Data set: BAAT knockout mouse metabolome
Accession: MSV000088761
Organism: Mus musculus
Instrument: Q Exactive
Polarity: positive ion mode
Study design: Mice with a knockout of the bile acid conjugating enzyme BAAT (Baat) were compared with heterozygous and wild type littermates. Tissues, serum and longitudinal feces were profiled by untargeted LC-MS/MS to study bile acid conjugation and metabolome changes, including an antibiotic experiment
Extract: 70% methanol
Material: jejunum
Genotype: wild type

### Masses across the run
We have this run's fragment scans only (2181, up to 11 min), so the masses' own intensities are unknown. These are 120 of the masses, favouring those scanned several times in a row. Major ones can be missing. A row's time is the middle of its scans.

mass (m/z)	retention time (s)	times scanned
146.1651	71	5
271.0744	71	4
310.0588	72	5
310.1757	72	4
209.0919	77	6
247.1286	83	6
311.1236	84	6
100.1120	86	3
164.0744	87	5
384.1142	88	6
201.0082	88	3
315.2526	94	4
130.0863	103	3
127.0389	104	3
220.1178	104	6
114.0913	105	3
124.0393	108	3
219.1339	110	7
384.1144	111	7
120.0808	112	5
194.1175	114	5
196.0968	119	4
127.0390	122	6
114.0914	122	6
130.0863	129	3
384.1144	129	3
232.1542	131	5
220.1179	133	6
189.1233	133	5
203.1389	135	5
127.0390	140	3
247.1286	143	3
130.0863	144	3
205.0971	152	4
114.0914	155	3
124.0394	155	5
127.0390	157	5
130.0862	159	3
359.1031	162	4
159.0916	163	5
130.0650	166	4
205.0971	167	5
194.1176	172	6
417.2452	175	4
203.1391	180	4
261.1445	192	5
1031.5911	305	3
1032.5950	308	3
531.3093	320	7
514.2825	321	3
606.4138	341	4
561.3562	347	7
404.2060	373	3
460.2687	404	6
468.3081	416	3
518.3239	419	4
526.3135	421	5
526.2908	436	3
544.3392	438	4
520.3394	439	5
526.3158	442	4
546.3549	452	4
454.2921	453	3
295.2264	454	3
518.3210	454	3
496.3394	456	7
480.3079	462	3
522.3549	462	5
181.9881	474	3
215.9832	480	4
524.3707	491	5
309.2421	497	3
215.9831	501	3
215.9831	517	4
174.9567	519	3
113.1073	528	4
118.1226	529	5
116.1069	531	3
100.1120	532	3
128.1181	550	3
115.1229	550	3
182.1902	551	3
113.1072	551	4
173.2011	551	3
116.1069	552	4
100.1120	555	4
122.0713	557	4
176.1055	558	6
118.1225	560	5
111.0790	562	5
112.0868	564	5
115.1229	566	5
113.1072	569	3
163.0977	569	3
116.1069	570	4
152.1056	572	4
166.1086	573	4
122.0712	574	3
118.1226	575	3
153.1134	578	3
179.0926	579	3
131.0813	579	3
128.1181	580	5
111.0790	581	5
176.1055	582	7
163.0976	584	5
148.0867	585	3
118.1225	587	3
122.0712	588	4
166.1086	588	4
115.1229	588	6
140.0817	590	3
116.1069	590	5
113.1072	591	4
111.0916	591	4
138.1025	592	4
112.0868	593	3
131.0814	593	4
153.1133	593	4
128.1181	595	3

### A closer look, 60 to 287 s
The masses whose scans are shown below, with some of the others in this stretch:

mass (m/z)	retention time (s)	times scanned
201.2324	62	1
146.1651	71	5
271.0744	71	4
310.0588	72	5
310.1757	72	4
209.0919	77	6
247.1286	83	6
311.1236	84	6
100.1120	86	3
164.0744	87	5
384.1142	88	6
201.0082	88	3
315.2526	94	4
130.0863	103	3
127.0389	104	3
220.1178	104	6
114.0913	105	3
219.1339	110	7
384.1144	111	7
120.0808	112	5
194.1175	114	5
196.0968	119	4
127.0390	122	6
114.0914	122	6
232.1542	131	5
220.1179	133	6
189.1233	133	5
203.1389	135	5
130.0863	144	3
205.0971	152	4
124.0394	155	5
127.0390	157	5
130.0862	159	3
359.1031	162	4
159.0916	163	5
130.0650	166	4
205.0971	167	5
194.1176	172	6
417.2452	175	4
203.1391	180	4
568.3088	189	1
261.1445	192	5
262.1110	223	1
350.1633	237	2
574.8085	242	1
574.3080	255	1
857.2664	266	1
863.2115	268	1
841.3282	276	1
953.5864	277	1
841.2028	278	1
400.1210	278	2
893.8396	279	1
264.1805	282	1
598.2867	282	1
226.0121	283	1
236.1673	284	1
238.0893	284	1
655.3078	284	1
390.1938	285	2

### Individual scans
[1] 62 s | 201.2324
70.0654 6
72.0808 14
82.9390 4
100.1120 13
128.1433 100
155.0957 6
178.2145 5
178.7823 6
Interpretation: Ion C12H29N2+, likely [M+H]+ of C12H28N2; structure open. (p = 0.96).
Fragment ions:
70.0654 C4H8N+
72.0808 C4H10N+
100.1120 C6H14N+
128.1433 C8H18N+ (loss of C4H11N)

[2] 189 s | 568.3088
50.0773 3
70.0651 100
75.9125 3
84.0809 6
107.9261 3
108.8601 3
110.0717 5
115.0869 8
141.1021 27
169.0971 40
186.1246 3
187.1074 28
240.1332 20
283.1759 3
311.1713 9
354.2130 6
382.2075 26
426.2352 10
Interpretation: Ion C25H42N7O8+, likely [M+H]+ of C25H41N7O8; structure open. (p = 0.94).
Fragment ions:
70.0651 C4H8N+
84.0809 C5H10N+
110.0717 C5H8N3+
115.0869 C5H11N2O+
141.1021 C7H13N2O+
169.0971 C8H13N2O2+
187.1074 C8H15N2O3+
240.1332 C11H18N3O3+
311.1713 C14H23N4O4+
382.2075 C17H28N5O5+
426.2352 C19H32N5O6+
Chance of each structure for C25H41N7O8 [M+H]+:
0.22 CC(N)C(=O)NC(C)C(=O)N1CCCC1C(=O)NC(C)C(=O)NC(C)C(=O)N1CCCC1C(=O)NC(C)C(=O)O (in silico)
0.78 something else

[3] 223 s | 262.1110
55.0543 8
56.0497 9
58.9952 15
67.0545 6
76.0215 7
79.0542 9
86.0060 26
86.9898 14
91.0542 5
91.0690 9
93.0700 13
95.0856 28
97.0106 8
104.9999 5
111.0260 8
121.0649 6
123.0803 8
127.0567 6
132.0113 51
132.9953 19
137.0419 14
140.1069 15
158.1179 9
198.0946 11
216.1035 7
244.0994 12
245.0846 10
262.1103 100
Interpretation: Ion C11H20NO4S+, likely [M+H]+ of C11H19NO4S; structure open. (p = 0.91). Likely class: Carboxylic acids and derivatives.
Fragment ions:
55.0543 C4H7+
56.0497 C3H6N+
58.9952 C2H3S+
67.0545 C5H7+
76.0215 C2H6NS+
79.0542 C6H7+
86.0060 C3H4NS+
86.9898 C3H3OS+
91.0542 C7H7+
93.0700 C7H9+
95.0856 C7H11+
97.0106 C5H5S+
104.9999 C3H5O2S+
111.0260 C6H7S+
121.0649 C8H9O+
123.0803 C8H11O+
127.0567 C7H11S+
132.0113 C4H6NO2S+
132.9953 C4H5O3S+
137.0419 C8H9S+
140.1069 C8H14NO+
158.1179 C8H16NO2+
198.0946 C10H16NOS+ (loss of CH2O2 + H2O)
244.0994 C11H18NO3S+ (loss of H2O)
245.0846 C11H17O4S+ (loss of NH3)
262.1103 C11H20NO4S+ (precursor)
Chance of each structure for C11H19NO4S [M+H]+:
0.18 O=C(O)CCCCCCC1NC(C(=O)O)CS1 (in silico)
0.82 something else

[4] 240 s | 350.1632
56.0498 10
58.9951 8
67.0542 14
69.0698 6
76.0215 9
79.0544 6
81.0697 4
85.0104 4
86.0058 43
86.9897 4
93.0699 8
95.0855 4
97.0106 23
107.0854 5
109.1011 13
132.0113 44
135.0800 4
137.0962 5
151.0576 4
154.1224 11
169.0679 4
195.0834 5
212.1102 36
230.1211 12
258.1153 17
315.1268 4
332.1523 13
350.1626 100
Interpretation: Ion C15H28NO6S+, likely [M+H]+ of C15H27NO6S; structure open. (p = 0.91). Likely class: Carboxylic acids and derivatives.
Fragment ions:
56.0498 C3H6N+
58.9951 C2H3S+
67.0542 C5H7+
69.0698 C5H9+
76.0215 C2H6NS+
79.0544 C6H7+
81.0697 C6H9+
85.0104 C4H5S+
86.0058 C3H4NS+
86.9897 C3H3OS+
93.0699 C7H9+
95.0855 C7H11+
97.0106 C5H5S+
107.0854 C8H11+
109.1011 C8H13+
132.0113 C4H6NO2S+
135.0800 C9H11O+
137.0962 C9H13O+
151.0576 C9H11S+
154.1224 C9H16NO+
169.0679 C9H13OS+
212.1102 C11H18NOS+
230.1211 C11H20NO2S+
258.1153 C12H20NO3S+ (loss of C3H8O3)
315.1268 C15H23O5S+ (loss of H2O + NH3)
332.1523 C15H26NO5S+ (loss of H2O)
350.1626 C15H28NO6S+ (precursor)
Chance of each structure for C15H27NO6S [M+H]+:
0.22 O=C(CCCCCCCC1NC(C(=O)O)CS1)OCC(O)CO (in silico)
0.78 something else

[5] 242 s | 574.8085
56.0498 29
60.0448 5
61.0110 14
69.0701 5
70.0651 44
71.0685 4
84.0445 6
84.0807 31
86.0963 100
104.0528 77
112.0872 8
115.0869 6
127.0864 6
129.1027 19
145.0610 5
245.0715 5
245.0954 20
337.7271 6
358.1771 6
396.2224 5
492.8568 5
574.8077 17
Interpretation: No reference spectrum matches. Formula: undetermined. By mass alone: 145.0610 C5H9N2O3+, 129.1027 C6H13N2O+, 127.0864 C6H11N2O+, 115.0869 C5H11N2O+, 112.0872 C5H10N3+, 86.0963 C5H12N+, 84.0807 C5H10N+, 84.0445 C4H6NO+, 70.0651 C4H8N+, 69.0701 C5H9+, 60.0448 C2H6NO+, 56.0498 C3H6N+. Often a marker: 86.0963 (leucine or isoleucine immonium), 84.0807 (lysine or pipecolate immonium), 70.0651 (proline immonium); isomers are possible.

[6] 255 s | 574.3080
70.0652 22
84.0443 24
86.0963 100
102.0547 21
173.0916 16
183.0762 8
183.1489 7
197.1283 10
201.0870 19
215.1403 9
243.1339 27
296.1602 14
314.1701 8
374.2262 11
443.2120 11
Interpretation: Ion C25H44N5O10+, likely [M+H]+ of C25H43N5O10; structure open. (p = 0.98).
Fragment ions:
70.0652 C4H8N+
84.0443 C4H6NO+
86.0963 C5H12N+
102.0547 C4H8NO2+
173.0916 C7H13N2O3+
183.0762 C8H11N2O3+
183.1489 C10H19N2O+
197.1283 C10H17N2O2+
201.0870 C8H13N2O4+
243.1339 C11H19N2O4+
296.1602 C14H22N3O4+
314.1701 C14H24N3O5+
443.2120 C19H31N4O8+
Chance of each structure for C25H43N5O10 [M+H]+:
0.07 CC(C)CC(NC(=O)C(CCC(=O)O)NC(=O)C(CC(C)C)NC(=O)C(C)NC(=O)C(N)CCC(=O)O)C(=O)O (in silico)
0.03 CCC(C)C(NC(=O)C(CCC(=O)O)NC(=O)C(CC(C)C)NC(=O)C(C)NC(=O)C(N)CCC(=O)O)C(=O)O (in silico)
0.90 something else

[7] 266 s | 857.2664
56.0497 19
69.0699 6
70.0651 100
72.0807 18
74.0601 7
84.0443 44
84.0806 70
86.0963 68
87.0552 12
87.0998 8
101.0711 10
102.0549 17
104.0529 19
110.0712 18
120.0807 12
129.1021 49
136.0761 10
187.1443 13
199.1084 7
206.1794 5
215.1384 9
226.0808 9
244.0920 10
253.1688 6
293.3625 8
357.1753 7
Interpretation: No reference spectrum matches. Formula: undetermined. By mass alone: 136.0761 C8H10NO+, 129.1021 C6H13N2O+, 120.0807 C8H10N+, 110.0712 C5H8N3+, 102.0549 C4H8NO2+, 101.0711 C4H9N2O+, 87.0552 C3H7N2O+, 86.0963 C5H12N+, 84.0806 C5H10N+, 84.0443 C4H6NO+, 74.0601 C3H8NO+, 72.0807 C4H10N+, 70.0651 C4H8N+, 69.0699 C5H9+, 56.0497 C3H6N+. Often a marker: 110.0712 (histidine immonium), 86.0963 (leucine or isoleucine immonium), 84.0806 (lysine or pipecolate immonium); isomers are possible.

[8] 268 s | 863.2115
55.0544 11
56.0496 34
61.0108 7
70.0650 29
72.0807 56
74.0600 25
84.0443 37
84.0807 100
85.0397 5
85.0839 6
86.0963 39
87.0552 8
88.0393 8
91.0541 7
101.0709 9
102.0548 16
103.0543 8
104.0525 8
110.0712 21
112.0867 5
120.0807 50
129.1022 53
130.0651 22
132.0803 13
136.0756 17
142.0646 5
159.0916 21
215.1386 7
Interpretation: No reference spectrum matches. Formula: undetermined. By mass alone: 159.0916 C10H11N2+, 136.0756 C8H10NO+, 132.0803 C9H10N+, 130.0651 C9H8N+, 129.1022 C6H13N2O+, 120.0807 C8H10N+, 112.0867 C5H10N3+, 110.0712 C5H8N3+, 103.0543 C8H7+, 102.0548 C4H8NO2+, 101.0709 C4H9N2O+, 91.0541 C7H7+, 88.0393 C3H6NO2+, 87.0552 C3H7N2O+, 86.0963 C5H12N+, 85.0397 C3H5N2O+, 84.0807 C5H10N+, 84.0443 C4H6NO+, 74.0600 C3H8NO+, 72.0807 C4H10N+, 70.0650 C4H8N+, 56.0496 C3H6N+, 55.0544 C4H7+. Often a marker: 159.0916 (tryptophan immonium), 136.0756 (tyrosine immonium), 130.0651 (indole methylene); isomers are possible.

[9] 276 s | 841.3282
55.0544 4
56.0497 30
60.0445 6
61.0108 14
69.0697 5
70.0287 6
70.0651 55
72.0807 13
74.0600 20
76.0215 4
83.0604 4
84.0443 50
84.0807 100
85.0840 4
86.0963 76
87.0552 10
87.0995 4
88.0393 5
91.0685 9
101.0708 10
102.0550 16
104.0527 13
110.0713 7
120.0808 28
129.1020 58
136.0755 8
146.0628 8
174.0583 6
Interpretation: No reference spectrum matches. Formula: undetermined. By mass alone: 136.0755 C8H10NO+, 129.1020 C6H13N2O+, 120.0808 C8H10N+, 110.0713 C5H8N3+, 102.0550 C4H8NO2+, 101.0708 C4H9N2O+, 87.0552 C3H7N2O+, 86.0963 C5H12N+, 84.0807 C5H10N+, 84.0443 C4H6NO+, 74.0600 C3H8NO+, 72.0807 C4H10N+, 70.0651 C4H8N+, 70.0287 C3H4NO+, 60.0445 C2H6NO+, 56.0497 C3H6N+. Often a marker: 120.0808 (phenylalanine immonium), 86.0963 (leucine or isoleucine immonium), 84.0807 (lysine or pipecolate immonium); isomers are possible.

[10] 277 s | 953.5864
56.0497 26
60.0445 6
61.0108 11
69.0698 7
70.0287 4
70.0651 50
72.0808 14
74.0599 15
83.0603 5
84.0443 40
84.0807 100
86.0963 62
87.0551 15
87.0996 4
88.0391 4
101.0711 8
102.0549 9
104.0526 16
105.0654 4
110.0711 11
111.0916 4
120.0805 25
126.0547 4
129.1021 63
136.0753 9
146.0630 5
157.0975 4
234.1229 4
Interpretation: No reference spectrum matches. Formula: undetermined. By mass alone: 136.0753 C8H10NO+, 129.1021 C6H13N2O+, 120.0805 C8H10N+, 110.0711 C5H8N3+, 102.0549 C4H8NO2+, 101.0711 C4H9N2O+, 87.0551 C3H7N2O+, 86.0963 C5H12N+, 84.0807 C5H10N+, 84.0443 C4H6NO+, 83.0603 C4H7N2+, 74.0599 C3H8NO+, 72.0808 C4H10N+, 70.0651 C4H8N+, 69.0698 C5H9+, 60.0445 C2H6NO+, 56.0497 C3H6N+. Often a marker: 120.0805 (phenylalanine immonium), 86.0963 (leucine or isoleucine immonium), 84.0807 (lysine or pipecolate immonium); isomers are possible.

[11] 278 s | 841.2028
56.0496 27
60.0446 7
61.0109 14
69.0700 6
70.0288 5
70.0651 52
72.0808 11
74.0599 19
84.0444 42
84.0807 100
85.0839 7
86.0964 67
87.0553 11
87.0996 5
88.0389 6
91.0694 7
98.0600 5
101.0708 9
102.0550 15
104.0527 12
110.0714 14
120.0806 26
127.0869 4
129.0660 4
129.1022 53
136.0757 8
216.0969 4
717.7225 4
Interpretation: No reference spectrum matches. Formula: undetermined. By mass alone: 136.0757 C8H10NO+, 129.1022 C6H13N2O+, 120.0806 C8H10N+, 110.0714 C5H8N3+, 102.0550 C4H8NO2+, 101.0708 C4H9N2O+, 88.0389 C3H6NO2+, 87.0553 C3H7N2O+, 86.0964 C5H12N+, 84.0807 C5H10N+, 84.0444 C4H6NO+, 74.0599 C3H8NO+, 72.0808 C4H10N+, 70.0651 C4H8N+, 69.0700 C5H9+, 60.0446 C2H6NO+, 56.0496 C3H6N+. Often a marker: 120.0806 (phenylalanine immonium), 86.0964 (leucine or isoleucine immonium), 84.0807 (lysine or pipecolate immonium); isomers are possible.

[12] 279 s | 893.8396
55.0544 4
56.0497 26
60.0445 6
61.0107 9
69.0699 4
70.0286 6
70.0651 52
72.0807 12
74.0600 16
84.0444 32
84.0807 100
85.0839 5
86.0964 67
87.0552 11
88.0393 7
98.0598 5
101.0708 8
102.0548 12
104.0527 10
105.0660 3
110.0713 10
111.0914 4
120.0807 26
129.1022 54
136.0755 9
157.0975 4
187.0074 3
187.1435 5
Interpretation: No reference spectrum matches. Formula: undetermined. By mass alone: 136.0755 C8H10NO+, 129.1022 C6H13N2O+, 120.0807 C8H10N+, 110.0713 C5H8N3+, 102.0548 C4H8NO2+, 101.0708 C4H9N2O+, 98.0598 C5H8NO+, 88.0393 C3H6NO2+, 87.0552 C3H7N2O+, 86.0964 C5H12N+, 84.0807 C5H10N+, 84.0444 C4H6NO+, 74.0600 C3H8NO+, 72.0807 C4H10N+, 70.0651 C4H8N+, 70.0286 C3H4NO+, 60.0445 C2H6NO+, 56.0497 C3H6N+. Often a marker: 120.0807 (phenylalanine immonium), 86.0964 (leucine or isoleucine immonium), 84.0807 (lysine or pipecolate immonium); isomers are possible.

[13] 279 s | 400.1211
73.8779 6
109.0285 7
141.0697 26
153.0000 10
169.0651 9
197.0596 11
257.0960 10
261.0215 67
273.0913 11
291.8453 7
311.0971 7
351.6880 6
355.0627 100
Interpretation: Best ion formula, uncertain: C21H22NO5S+. (p = 0.77).
Fragment ions:
109.0285 C6H5O2+
141.0697 C11H9+
153.0000 C7H5O2S+
169.0651 C12H9O+
197.0596 C13H9O2+
257.0960 C19H13O+
261.0215 C13H9O4S+
273.0913 C19H13O2+
355.0627 C19H15O5S+ (loss of C2H7N)

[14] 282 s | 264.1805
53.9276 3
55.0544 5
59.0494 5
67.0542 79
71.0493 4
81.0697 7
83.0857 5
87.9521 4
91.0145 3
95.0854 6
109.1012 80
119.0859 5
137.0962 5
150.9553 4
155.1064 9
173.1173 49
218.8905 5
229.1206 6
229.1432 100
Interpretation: A weak lead: MG 9:1;O, C12H22O5, [M+NH4]+. (p = 0.55).
Fragment ions:
55.0544 C4H7+
59.0494 C3H7O+
67.0542 C5H7+
81.0697 C6H9+
83.0857 C6H11+
95.0854 C7H11+
109.1012 C8H13+
119.0859 C9H11+
137.0962 C9H13O+
155.1064 C9H15O2+
173.1173 C9H17O3+ (loss of C3H9NO2)
229.1432 C12H21O4+ (loss of H2O + NH3)

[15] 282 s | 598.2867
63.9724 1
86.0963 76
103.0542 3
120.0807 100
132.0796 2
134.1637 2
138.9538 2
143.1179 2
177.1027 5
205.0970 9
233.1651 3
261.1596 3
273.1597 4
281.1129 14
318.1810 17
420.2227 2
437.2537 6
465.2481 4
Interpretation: Ion C30H40N5O8+, likely [M+H]+ of C30H39N5O8; structure open. (p = 1.00).
Fragment ions:
86.0963 C5H12N+
120.0807 C8H10N+
177.1027 C10H13N2O+
205.0970 C11H13N2O2+
281.1129 C13H17N2O5+
318.1810 C17H24N3O3+
Chance of each structure for C30H39N5O8 [M+H]+:
0.17 CC(C)CC(NC(=O)CNC(=O)C(N)Cc1ccccc1)C(=O)NC(Cc1ccccc1)C(=O)NC(CC(=O)O)C(=O)O (in silico)
0.83 something else

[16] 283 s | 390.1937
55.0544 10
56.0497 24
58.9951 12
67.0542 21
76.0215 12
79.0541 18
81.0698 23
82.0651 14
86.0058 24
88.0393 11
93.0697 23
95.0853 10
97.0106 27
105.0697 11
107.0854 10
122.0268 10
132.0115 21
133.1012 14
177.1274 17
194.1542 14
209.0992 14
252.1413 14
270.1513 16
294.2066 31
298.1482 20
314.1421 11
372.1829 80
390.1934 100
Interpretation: Best ion formula, uncertain: C18H32NO6S+. This scan alone may not settle the call. (p = 0.74).
Fragment ions:
55.0544 C4H7+
56.0497 C3H6N+
58.9951 C2H3S+
67.0542 C5H7+
76.0215 C2H6NS+
79.0541 C6H7+
81.0698 C6H9+
82.0651 C5H8N+
86.0058 C3H4NS+
88.0393 C3H6NO2+
93.0697 C7H9+
95.0853 C7H11+
97.0106 C5H5S+
105.0697 C8H9+
107.0854 C8H11+
122.0268 C3H8NO2S+
132.0115 C4H6NO2S+
133.1012 C10H13+
177.1274 C12H17O+
194.1542 C12H20NO+
209.0992 C12H17OS+
252.1413 C14H22NOS+
270.1513 C14H24NO2S+
294.2066 C17H28NO3+ (loss of CH4O3S)
314.1421 C15H24NO4S+ (loss of C3H8O2)
372.1829 C18H30NO5S+ (loss of H2O)
390.1934 C18H32NO6S+ (precursor)

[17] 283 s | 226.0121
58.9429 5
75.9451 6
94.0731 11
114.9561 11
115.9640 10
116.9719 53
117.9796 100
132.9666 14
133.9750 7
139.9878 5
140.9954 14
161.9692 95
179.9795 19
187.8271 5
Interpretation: Likely inorganic or metal-containing ion. (p = 0.80)

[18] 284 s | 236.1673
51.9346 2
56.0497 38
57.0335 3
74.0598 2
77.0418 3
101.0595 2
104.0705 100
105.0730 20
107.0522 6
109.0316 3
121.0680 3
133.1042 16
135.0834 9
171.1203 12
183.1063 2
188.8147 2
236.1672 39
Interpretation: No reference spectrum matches. Candidate ion formulas, none certain: C11H26NO2S+ 0.77. The first would be C11H25NO2S as [M+H]+. Assuming C11H26NO2S+: assigned product ions: 171.1203 C10H19S+, 135.0834 C6H15OS+, 133.1042 C7H17S+, 107.0522 C4H11OS+, 104.0705 C4H10NO2+, 56.0497 C3H6N+.

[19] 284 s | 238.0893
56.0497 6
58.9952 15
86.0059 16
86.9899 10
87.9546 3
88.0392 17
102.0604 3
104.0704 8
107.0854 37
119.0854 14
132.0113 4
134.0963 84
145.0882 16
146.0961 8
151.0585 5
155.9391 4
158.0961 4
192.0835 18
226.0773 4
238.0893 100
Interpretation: [M+H]+ of C12H15NO2S; a weak lead is 2-(3,4-dimethylphenyl)-1,3-thiazolidine-4-carboxylic acid, Cc1ccc(C2NC(C(=O)O)CS2)cc1C or something close to it. (p = 0.51). Likely class: Carboxylic acids and derivatives.
Fragment ions:
56.0497 C3H6N+
58.9952 C2H3S+
86.0059 C3H4NS+
86.9899 C3H3OS+
88.0392 C3H6NO2+
104.0704 C4H10NO2+
107.0854 C8H11+
119.0854 C9H11+
132.0113 C4H6NO2S+
134.0963 C9H12N+
145.0882 C10H11N+•
146.0961 C10H12N+ (loss of C2H4O2S)
158.0961 C11H12N+ (loss of CH4O2S)
192.0835 C11H14NS+ (loss of CH2O2)
238.0893 C12H16NO2S+ (precursor)

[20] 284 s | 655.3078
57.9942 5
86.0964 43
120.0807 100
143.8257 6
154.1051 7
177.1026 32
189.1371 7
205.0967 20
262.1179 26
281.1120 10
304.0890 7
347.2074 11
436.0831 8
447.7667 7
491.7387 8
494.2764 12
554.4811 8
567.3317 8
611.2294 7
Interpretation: Ion C32H43N6O9+, likely [M+H]+ of C32H42N6O9; structure open. (p = 0.95).
Fragment ions:
86.0964 C5H12N+
120.0807 C8H10N+
177.1026 C10H13N2O+
205.0967 C11H13N2O2+
262.1179 C13H16N3O3+
281.1120 C13H17N2O5+
304.0890 C9H14N5O7+
494.2764 C27H36N5O4+

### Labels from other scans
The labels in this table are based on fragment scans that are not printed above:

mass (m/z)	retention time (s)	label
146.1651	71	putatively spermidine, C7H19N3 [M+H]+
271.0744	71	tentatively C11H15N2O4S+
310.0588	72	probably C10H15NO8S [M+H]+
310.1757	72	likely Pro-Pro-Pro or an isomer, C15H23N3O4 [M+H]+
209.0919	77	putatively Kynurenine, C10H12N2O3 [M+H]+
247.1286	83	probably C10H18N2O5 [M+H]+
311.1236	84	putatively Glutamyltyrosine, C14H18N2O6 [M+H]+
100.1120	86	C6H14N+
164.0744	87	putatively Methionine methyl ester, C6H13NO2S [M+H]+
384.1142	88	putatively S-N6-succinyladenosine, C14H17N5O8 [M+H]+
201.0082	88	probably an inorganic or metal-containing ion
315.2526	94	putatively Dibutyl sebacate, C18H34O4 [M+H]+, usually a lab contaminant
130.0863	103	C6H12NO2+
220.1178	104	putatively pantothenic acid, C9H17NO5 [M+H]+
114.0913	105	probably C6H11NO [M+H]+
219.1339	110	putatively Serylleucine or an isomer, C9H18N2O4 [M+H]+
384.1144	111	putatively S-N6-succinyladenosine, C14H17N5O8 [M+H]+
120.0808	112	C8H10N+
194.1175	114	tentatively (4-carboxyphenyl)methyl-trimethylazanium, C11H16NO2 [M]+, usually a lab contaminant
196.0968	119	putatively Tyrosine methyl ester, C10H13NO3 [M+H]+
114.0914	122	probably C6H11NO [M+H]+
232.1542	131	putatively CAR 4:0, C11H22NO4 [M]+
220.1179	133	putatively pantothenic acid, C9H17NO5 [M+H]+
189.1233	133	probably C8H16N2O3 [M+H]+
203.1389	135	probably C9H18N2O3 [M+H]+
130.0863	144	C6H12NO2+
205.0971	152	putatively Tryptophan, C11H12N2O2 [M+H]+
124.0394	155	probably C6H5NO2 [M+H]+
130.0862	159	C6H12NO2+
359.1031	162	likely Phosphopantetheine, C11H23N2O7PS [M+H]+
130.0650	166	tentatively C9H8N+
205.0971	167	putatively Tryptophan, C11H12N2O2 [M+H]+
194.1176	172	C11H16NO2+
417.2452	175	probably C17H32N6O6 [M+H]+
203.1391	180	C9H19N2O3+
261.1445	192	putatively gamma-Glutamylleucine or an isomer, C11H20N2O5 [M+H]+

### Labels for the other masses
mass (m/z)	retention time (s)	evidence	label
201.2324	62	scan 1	probably C12H28N2 [M+H]+
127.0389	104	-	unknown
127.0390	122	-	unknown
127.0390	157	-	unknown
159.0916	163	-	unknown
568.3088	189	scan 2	probably C25H41N7O8 [M+H]+
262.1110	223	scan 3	probably C11H19NO4S [M+H]+
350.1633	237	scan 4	probably C15H27NO6S [M+H]+
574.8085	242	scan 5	unknown
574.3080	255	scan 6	probably C25H43N5O10 [M+H]+
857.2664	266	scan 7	unknown
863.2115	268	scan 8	unknown
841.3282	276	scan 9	unknown
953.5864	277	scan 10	unknown
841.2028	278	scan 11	unknown
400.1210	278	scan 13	tentatively C21H22NO5S+
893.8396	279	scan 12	unknown
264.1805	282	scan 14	tentatively MG 9:1;O, C12H22O5 [M+NH4]+
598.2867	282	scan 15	probably C30H39N5O8 [M+H]+
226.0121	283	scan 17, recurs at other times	probably an inorganic or metal-containing ion (perhaps background, or a peak's tail)
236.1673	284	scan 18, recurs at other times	unknown (perhaps background, or a peak's tail)
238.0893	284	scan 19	tentatively 2-(3,4-dimethylphenyl)-1,3-thiazolidine-4-carboxylic acid or an isomer, C12H15NO2S [M+H]+
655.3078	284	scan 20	probably C32H42N6O9 [M+H]+
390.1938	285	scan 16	tentatively C18H32NO6S+